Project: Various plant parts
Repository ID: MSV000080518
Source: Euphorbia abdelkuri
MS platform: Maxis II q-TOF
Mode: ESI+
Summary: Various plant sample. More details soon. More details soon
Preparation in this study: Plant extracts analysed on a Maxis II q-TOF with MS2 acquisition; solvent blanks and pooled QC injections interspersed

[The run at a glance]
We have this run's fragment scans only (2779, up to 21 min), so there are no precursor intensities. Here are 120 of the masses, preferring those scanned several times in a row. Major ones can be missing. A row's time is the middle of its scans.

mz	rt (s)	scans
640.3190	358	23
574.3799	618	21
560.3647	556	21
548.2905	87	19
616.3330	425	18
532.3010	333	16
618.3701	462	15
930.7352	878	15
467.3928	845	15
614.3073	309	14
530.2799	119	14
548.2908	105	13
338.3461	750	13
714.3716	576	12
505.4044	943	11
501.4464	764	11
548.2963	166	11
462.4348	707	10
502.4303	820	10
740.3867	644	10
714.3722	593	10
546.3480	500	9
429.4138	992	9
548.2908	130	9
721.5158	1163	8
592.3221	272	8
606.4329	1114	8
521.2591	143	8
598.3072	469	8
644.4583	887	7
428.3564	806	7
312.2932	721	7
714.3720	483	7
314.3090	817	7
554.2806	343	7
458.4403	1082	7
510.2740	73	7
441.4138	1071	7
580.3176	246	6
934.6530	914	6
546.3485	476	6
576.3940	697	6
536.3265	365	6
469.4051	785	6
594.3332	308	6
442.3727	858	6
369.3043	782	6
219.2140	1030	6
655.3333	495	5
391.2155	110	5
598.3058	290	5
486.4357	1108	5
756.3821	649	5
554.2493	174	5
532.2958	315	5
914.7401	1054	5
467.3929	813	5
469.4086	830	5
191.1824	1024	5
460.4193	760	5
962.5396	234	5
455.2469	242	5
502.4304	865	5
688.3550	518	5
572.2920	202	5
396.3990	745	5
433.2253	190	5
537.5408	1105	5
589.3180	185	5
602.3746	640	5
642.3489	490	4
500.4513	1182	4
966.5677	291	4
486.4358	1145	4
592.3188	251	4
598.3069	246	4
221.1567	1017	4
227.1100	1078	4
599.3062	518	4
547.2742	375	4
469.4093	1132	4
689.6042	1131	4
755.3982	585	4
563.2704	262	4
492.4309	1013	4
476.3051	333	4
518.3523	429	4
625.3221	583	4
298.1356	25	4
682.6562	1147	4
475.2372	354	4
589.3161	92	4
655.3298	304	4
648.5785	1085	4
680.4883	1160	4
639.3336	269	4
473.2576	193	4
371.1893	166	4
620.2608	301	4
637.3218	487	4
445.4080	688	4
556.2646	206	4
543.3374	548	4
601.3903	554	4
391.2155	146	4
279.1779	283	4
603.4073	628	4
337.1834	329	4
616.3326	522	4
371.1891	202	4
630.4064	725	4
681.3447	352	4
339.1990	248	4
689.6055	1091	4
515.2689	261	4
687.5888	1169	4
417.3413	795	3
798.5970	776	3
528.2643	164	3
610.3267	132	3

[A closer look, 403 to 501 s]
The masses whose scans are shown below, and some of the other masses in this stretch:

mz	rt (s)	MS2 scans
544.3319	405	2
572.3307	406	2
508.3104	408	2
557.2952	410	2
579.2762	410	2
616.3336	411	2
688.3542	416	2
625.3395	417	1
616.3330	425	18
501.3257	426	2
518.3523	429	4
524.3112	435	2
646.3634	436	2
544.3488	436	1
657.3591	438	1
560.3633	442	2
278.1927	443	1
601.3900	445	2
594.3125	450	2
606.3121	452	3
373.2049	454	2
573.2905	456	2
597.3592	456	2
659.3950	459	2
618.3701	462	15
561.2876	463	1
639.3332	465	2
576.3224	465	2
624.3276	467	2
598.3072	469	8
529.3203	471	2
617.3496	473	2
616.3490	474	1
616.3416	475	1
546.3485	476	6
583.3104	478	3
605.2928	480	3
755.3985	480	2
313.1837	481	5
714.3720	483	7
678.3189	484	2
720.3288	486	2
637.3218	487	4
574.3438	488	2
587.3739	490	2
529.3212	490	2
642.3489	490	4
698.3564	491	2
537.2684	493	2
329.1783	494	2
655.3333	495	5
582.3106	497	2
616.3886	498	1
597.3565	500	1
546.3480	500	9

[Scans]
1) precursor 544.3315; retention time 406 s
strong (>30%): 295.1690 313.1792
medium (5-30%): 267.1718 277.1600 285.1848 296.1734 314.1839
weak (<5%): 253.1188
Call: C31H46NO7+; most likely C31H42O7 as [M+NH4]+. No structure assigned. Class: Prenol lipids.
Fragment ions:
  285.1848 = C19H25O2+
  277.1600 = C20H21O+
  267.1718 = C19H23O+
  253.1188 = C17H17O2+

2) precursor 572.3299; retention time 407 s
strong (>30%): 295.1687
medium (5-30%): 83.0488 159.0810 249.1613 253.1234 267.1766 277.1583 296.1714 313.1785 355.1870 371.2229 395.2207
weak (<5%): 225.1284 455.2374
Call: Ranked ion formulas (unconfirmed): C25H50NO13+ 0.31.

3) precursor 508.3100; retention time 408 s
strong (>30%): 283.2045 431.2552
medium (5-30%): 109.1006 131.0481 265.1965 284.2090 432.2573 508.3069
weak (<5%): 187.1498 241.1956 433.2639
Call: Tentative composition C28H46NO5S+.

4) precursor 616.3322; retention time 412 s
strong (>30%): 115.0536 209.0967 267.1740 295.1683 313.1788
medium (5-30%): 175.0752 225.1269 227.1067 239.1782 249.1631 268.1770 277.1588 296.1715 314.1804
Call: Ranked ion formulas (unconfirmed): C30H50NO12+ 0.13.

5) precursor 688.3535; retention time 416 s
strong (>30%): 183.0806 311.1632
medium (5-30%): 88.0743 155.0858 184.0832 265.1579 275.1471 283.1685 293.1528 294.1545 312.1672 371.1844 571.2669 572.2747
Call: C40H50NO9+; most likely C40H46O9 as [M+NH4]+. No structure assigned. Class: Prenol lipids.
Fragment ions:
  572.2747 = C38H38NO4+
  571.2669 = C35H39O7+
  371.1844 = C22H27O5+
  311.1632 = C20H23O3+
  293.1528 = C20H21O2+
  283.1685 = C19H23O2+
  275.1471 = C13H23O6+
  265.1579 = C19H21O+
  183.0806 = C13H11O+
  155.0858 = C12H11+

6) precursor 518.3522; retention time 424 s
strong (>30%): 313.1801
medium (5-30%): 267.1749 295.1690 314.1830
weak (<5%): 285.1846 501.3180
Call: C30H48NO6+; most likely C30H44O6 as [M+NH4]+. No structure assigned. This scan alone may not settle the call.
Fragment ions:
  501.3180 = C30H45O6+ loss of NH3
  267.1749 = C19H23O+

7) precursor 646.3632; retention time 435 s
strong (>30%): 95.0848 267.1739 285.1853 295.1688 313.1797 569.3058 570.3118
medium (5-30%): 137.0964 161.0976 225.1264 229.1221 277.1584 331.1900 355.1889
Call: Ranked ion formulas (unconfirmed): C28H56NO15+ 0.29.

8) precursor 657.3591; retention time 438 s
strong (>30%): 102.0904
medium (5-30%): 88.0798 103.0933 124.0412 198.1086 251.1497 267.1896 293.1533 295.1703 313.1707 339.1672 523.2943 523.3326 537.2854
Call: Not annotated.

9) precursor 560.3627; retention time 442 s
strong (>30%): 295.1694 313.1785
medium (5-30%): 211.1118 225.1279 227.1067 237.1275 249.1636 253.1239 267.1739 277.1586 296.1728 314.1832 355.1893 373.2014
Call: C32H50NO7+; most likely C32H46O7 as [M+NH4]+. No structure assigned. Class: Prenol lipids.
Fragment ions:
  373.2014 = C22H29O5+
  355.1893 = C22H27O4+
  277.1586 = C20H21O+
  267.1739 = C19H23O+
  253.1239 = C17H17O2+
  249.1636 = C19H21+
  237.1275 = C17H17O+
  227.1067 = C15H15O2+
  225.1279 = C16H17O+
  211.1118 = C15H15O+

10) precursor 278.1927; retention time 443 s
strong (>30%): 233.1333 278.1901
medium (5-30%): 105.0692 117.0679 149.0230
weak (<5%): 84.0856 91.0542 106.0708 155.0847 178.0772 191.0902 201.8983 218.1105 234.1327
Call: The ion is C20H24N+. Class: Dibenzocycloheptenes.
Fragment ions:
  278.1901 = C20H24N+ precursor
  233.1333 = C18H17+ loss of C2H7N
  155.0847 = C12H11+
  117.0679 = C9H9+
  105.0692 = C8H9+
  91.0542 = C7H7+

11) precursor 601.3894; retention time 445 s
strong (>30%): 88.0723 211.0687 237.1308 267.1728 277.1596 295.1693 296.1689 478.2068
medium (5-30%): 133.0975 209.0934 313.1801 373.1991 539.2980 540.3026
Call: Tentative composition C34H53N2O7+. This ion alone may not settle the call.
Fragment ions:
  296.1689 = C12H26NO7+
  277.1596 = C20H21O+
  237.1308 = C10H21O6+
  133.0975 = C5H13N2O2+

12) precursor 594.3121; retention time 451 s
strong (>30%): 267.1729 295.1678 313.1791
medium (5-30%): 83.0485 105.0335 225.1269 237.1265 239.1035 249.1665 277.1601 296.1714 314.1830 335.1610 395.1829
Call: C31H46NO10+; most likely C31H42O10 as [M+NH4]+. No structure assigned. The selected precursor is its M+2 isotope peak.

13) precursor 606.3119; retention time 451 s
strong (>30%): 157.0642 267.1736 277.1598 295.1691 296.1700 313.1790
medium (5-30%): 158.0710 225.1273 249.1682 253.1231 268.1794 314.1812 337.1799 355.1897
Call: C35H44NO8+; most likely C35H40O8 as [M+NH4]+. No structure assigned.
Fragment ions:
  355.1897 = C22H27O4+
  337.1799 = C22H25O3+
  277.1598 = C20H21O+
  267.1736 = C19H23O+
  253.1231 = C17H17O2+
  249.1682 = C12H25O5+
  225.1273 = C16H17O+
  157.0642 = C11H9O+

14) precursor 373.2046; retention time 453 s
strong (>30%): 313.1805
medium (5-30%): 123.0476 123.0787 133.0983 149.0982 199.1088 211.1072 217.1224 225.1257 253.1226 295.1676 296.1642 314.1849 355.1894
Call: Tentative composition C22H29O5+.
Fragment ions:
  355.1894 = C22H27O4+ loss of H2O
  253.1226 = C17H17O2+
  225.1257 = C16H17O+
  217.1224 = C14H17O2+
  123.0787 = C8H11O+

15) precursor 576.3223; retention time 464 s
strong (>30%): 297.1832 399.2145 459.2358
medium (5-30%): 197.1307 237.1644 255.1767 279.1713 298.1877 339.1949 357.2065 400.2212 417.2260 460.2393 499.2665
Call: C31H46NO9+; most likely C31H42O9 as [M+NH4]+. No structure assigned. This scan alone may not settle the call.
Fragment ions:
  499.2665 = C29H39O7+ loss of C2H7NO2
  459.2358 = C26H35O7+
  417.2260 = C24H33O6+
  399.2145 = C24H31O5+
  357.2065 = C22H29O4+
  339.1949 = C22H27O3+
  297.1832 = C20H25O2+
  279.1713 = C20H23O+
  255.1767 = C18H23O+
  237.1644 = C18H21+
  197.1307 = C15H17+

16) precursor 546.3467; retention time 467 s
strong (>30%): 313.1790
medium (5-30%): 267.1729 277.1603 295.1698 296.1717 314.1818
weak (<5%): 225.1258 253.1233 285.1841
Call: C31H48NO7+; most likely C31H44O7 as [M+NH4]+. No structure assigned. Class: Prenol lipids.
Fragment ions:
  285.1841 = C19H25O2+
  277.1603 = C20H21O+
  267.1729 = C19H23O+
  253.1233 = C17H17O2+

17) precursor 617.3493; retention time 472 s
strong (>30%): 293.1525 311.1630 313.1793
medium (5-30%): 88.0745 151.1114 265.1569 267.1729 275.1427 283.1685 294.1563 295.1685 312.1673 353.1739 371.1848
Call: Tentative composition C33H49N2O9+. This ion alone may not settle the call.
Fragment ions:
  283.1685 = C19H23O2+
  275.1427 = C20H19O+
  151.1114 = C10H15O+
  88.0745 = C4H10NO+

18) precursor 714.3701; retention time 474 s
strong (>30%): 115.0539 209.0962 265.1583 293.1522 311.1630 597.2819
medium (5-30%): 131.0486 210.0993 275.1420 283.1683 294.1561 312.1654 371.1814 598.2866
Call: C42H52NO9+; most likely C42H48O9 as [M+NH4]+. No structure assigned.
Fragment ions:
  597.2819 = C37H41O7+
  311.1630 = C20H23O3+
  293.1522 = C20H21O2+
  283.1683 = C19H23O2+
  275.1420 = C20H19O+
  265.1583 = C19H21O+
  209.0962 = C15H13O+
  131.0486 = C9H7O+
  115.0539 = C9H7+

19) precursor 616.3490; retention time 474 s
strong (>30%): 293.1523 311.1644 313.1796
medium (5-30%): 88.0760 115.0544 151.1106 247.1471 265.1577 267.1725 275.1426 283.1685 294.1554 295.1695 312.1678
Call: The ion is C34H50NO9+. Class: Prenol lipids.
Fragment ions:
  311.1644 = C20H23O3+
  293.1523 = C20H21O2+
  283.1685 = C19H23O2+
  275.1426 = C20H19O+
  267.1725 = C19H23O+
  265.1577 = C19H21O+
  247.1471 = C19H19+
  151.1106 = C10H15O+
  115.0544 = C9H7+

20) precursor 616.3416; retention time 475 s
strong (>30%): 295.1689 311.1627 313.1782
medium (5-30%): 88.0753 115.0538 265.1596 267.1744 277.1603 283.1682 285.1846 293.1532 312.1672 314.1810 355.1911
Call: Fragments with one fitting formula: 88.0753 C4H10NO+. Ranked ion formulas (unconfirmed): C27H55NO12P+ 0.08.

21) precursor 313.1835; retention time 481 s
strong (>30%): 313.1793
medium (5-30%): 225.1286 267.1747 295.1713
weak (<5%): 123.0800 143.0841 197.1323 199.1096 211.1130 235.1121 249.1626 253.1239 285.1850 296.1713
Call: Tentative composition C20H25O3+.
Fragment ions:
  285.1850 = C19H25O2+ loss of CO
  267.1747 = C19H23O+ loss of CH2O2
  253.1239 = C17H17O2+ loss of C3H8O
  249.1626 = C19H21+ loss of CH2O2 + H2O
  235.1121 = C17H15O+
  225.1286 = C16H17O+ loss of C4H8O2
  211.1130 = C15H15O+
  199.1096 = C14H15O+
  197.1323 = C15H17+
  143.0841 = C11H11+
  123.0800 = C8H11O+

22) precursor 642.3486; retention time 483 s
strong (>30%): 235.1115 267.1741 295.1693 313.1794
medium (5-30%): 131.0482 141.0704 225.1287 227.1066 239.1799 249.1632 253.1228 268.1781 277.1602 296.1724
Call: C39H48NO7+; most likely C39H44O7 as [M+NH4]+. No structure assigned.
Fragment ions:
  277.1602 = C20H21O+
  267.1741 = C19H23O+
  253.1228 = C17H17O2+
  249.1632 = C19H21+
  239.1799 = C18H23+
  235.1115 = C17H15O+
  227.1066 = C15H15O2+
  225.1287 = C16H17O+
  141.0704 = C11H9+
  131.0482 = C9H7O+

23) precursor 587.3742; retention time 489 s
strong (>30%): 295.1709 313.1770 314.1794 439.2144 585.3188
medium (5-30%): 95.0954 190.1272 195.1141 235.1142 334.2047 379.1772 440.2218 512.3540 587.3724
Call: Tentative composition C33H51N2O7+. This ion alone may not settle the call.
Fragment ions:
  587.3724 = C33H51N2O7+ precursor
  379.1772 = C20H27O7+
  195.1141 = C10H15N2O2+

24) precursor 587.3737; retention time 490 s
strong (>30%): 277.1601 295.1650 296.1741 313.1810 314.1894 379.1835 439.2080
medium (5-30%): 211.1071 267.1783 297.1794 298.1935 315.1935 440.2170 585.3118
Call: Tentative composition C33H51N2O7+. This ion alone may not settle the call.
Fragment ions:
  379.1835 = C19H27N2O6+
  314.1894 = C23H24N+
  297.1794 = C15H25N2O4+
  277.1601 = C20H21O+
  267.1783 = C12H27O6+
  211.1071 = C10H15N2O3+

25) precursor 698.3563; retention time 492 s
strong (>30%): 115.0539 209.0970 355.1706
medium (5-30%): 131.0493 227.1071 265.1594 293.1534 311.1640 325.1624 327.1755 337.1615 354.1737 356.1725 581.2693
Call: Ranked ion formulas (unconfirmed): C38H52NO11+ 0.15.

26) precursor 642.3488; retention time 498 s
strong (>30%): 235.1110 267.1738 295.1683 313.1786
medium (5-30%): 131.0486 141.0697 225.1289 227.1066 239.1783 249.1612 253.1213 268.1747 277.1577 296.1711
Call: C39H48NO7+; most likely C39H44O7 as [M+NH4]+. No structure assigned.
Fragment ions:
  277.1577 = C20H21O+
  267.1738 = C19H23O+
  253.1213 = C17H17O2+
  249.1612 = C19H21+
  239.1783 = C18H23+
  235.1110 = C17H15O+
  227.1066 = C15H15O2+
  225.1289 = C16H17O+
  141.0697 = C11H9+
  131.0486 = C9H7O+

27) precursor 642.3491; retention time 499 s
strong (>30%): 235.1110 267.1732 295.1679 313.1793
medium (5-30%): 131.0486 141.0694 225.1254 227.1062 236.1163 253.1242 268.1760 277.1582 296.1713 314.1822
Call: C39H48NO7+; most likely C39H44O7 as [M+NH4]+. No structure assigned.
Fragment ions:
  277.1582 = C20H21O+
  267.1732 = C19H23O+
  253.1242 = C17H17O2+
  235.1110 = C17H15O+
  227.1062 = C15H15O2+
  225.1254 = C16H17O+
  141.0694 = C11H9+
  131.0486 = C9H7O+

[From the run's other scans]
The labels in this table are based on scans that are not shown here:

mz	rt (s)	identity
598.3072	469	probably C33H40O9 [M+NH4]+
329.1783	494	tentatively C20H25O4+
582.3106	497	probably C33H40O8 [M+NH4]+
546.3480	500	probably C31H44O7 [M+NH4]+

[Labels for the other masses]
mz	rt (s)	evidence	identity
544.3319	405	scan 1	probably C31H42O7 [M+NH4]+
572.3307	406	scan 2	unknown
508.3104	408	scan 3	tentatively C28H46NO5S+
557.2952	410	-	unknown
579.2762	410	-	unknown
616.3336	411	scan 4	unknown
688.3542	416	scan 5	probably C40H46O9 [M+NH4]+
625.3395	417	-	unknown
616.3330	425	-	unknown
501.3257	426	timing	probably [M+H]+ of the molecule that gives 518.3523 (C30H44O6)
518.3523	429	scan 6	probably C30H44O6 [M+NH4]+
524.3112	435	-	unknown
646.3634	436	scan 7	unknown
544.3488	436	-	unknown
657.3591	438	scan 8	unknown
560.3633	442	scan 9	probably C32H46O7 [M+NH4]+
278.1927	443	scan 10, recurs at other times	C20H24N+ (perhaps background, or a peak's tail)
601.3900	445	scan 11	tentatively C34H53N2O7+
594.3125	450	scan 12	perhaps an isotope peak of C31H46NO10+
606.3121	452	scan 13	probably C35H40O8 [M+NH4]+
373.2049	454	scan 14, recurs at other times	tentatively C22H29O5+ (perhaps background, or a peak's tail)
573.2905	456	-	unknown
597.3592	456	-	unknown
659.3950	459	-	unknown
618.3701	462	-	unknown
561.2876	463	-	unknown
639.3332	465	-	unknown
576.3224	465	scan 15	probably C31H42O9 [M+NH4]+
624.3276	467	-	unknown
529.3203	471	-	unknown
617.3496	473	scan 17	tentatively C33H49N2O9+
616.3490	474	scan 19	C34H50NO9+
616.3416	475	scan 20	unknown
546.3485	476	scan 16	probably C31H44O7 [M+NH4]+
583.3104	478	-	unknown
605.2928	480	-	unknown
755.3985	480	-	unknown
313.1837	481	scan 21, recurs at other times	tentatively C20H25O3+ (perhaps background, or a peak's tail)
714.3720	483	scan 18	probably C42H48O9 [M+NH4]+
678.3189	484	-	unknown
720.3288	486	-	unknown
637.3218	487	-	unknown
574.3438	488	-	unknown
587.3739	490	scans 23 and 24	tentatively C33H51N2O7+
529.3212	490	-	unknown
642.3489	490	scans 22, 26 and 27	probably C39H44O7 [M+NH4]+
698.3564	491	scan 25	unknown
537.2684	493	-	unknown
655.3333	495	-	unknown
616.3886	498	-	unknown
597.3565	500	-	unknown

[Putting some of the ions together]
- At 429 s, 2 masses probably come from one molecule, C30H44O6: 518.3523 [M+NH4]+ and 501.3257 [M+H]+.